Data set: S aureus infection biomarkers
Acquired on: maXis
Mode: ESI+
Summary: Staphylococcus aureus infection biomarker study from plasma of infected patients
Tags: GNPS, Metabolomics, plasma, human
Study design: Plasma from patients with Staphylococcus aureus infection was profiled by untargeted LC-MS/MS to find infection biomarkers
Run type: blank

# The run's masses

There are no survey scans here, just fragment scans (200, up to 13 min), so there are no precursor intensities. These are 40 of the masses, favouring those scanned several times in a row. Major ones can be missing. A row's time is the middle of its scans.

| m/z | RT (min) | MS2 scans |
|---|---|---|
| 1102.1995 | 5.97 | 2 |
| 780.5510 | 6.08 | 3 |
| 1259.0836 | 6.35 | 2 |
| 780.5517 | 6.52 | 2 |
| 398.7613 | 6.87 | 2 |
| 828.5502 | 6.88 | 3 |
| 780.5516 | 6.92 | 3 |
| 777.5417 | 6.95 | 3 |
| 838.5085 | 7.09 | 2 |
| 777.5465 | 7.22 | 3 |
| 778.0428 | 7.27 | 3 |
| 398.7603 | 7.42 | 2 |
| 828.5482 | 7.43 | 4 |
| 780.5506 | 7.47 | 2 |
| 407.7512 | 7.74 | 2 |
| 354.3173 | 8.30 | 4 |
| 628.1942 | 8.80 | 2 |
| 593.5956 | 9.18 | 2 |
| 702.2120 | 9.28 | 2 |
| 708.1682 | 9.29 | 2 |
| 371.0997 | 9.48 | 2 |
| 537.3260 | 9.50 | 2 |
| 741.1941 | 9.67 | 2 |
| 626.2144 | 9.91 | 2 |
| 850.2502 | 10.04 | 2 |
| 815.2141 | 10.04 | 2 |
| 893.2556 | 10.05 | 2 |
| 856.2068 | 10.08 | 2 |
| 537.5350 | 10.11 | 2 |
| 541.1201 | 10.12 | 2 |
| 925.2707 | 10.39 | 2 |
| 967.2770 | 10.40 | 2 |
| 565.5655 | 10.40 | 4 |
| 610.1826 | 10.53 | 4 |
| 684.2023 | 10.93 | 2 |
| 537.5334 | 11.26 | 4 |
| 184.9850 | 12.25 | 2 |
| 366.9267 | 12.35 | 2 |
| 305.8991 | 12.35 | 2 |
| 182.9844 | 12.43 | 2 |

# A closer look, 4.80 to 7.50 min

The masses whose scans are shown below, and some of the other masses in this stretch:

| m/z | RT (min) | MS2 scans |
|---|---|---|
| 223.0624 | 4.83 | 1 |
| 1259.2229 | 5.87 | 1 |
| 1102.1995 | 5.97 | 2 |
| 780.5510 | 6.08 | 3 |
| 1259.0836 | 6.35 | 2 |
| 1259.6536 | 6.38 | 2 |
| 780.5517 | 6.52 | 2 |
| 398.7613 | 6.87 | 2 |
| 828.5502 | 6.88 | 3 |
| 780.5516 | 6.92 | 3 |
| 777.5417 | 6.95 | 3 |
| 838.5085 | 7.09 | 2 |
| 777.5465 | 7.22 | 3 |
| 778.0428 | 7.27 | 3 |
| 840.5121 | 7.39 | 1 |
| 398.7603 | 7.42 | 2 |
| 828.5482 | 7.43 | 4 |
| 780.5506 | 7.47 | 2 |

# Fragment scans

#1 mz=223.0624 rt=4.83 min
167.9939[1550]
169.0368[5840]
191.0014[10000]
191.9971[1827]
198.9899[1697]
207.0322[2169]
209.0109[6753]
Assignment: Reads as metal adduct ion. Confidence 0.67.

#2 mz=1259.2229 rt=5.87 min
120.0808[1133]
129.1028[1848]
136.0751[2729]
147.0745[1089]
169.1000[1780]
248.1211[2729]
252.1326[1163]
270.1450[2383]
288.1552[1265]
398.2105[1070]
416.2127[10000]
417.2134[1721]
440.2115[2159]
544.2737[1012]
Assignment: Small ions: 147.0745 C5H11N2O3+, 129.1028 C6H13N2O+, 120.0808 C8H10N+.

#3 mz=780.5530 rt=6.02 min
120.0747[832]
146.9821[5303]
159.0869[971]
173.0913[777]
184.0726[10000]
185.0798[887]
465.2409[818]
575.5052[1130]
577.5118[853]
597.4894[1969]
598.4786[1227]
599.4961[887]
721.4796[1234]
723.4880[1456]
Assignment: Tentative composition C42H80NNaO8P+. Confidence 0.62.
Assigned peaks:
- 173.0913 C10H14NaO+
- 185.0798 C9H13O4+
- 575.5052 C37H67O4+
- 597.4894 C39H65O4+
- 721.4796 C39H71NaO8P+ loss of C3H9N
- 723.4880 C39H73NaO8P+ loss of C3H7N

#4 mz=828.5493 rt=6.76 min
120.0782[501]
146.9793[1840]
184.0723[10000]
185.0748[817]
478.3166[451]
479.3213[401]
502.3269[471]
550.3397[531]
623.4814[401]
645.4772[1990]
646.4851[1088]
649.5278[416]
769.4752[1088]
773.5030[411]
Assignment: Tentative composition C46H80NNaO8P+. Confidence 0.89. Likely class: Glycerophospholipids.
Assigned peaks:
- 120.0782 C6H11NNa+
- 479.3213 C26H49NaO4P+
- 769.4752 C43H71NaO8P+ loss of C3H9N

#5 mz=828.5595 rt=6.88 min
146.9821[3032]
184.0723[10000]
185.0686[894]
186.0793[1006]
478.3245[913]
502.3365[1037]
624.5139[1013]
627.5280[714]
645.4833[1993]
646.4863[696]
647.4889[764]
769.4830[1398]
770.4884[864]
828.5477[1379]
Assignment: Tentative composition C48H79NO8P+. A better scan would help confirm this. Confidence 0.60.
Assigned peaks:
- 146.9821 C4H4O4P+
- 769.4830 C45H70O8P+ loss of C3H9N
- 828.5477 C48H79NO8P+ precursor

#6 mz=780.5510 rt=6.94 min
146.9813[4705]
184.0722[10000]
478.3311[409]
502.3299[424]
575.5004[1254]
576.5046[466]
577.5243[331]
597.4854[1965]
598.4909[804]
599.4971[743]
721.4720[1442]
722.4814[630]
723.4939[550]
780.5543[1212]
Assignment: Tentative composition C42H80NNaO8P+. Confidence 0.62. Likely class: Glycerophospholipids.
Assigned peaks:
- 146.9813 C2H5NaO4P+
- 721.4720 C39H71NaO8P+ loss of C3H9N
- 723.4939 C39H73NaO8P+ loss of C3H7N
- 780.5543 C42H80NNaO8P+ precursor

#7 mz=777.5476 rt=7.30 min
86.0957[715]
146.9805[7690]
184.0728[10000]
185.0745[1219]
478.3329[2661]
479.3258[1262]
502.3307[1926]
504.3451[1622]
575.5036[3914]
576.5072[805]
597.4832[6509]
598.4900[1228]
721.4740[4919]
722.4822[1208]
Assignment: Mass differences fit C6H12O6 to 597.4832. Small ions: 86.0957 C5H12N+.

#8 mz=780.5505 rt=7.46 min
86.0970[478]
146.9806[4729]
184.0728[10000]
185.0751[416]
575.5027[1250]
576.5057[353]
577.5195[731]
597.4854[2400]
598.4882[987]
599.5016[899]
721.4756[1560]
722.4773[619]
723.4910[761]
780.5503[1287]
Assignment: Tentative composition C42H80NNaO8P+. Confidence 0.62. Likely class: Glycerophospholipids.
Assigned peaks:
- 86.0970 C5H12N+
- 146.9806 C2H5NaO4P+
- 721.4756 C39H71NaO8P+ loss of C3H9N
- 723.4910 C39H73NaO8P+ loss of C3H7N
- 780.5503 C42H80NNaO8P+ precursor

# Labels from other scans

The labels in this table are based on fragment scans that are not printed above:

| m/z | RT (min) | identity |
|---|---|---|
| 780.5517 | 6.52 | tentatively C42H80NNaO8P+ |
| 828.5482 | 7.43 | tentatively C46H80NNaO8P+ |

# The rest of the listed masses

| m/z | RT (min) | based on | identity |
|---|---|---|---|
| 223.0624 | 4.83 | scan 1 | probably a metal adduct ion |
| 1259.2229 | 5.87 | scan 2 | unlabelled |
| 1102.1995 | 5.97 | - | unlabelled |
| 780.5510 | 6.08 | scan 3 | tentatively C42H80NNaO8P+ |
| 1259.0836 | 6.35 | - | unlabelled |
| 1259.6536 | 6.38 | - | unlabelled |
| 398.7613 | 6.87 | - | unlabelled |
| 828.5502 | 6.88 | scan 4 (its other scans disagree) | tentatively C46H80NNaO8P+ |
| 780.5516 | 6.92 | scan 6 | tentatively C42H80NNaO8P+ |
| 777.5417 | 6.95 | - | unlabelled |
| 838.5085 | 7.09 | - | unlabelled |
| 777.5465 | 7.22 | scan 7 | unlabelled |
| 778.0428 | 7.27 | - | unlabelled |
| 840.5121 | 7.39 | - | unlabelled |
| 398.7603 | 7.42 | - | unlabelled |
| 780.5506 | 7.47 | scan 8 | tentatively C42H80NNaO8P+ |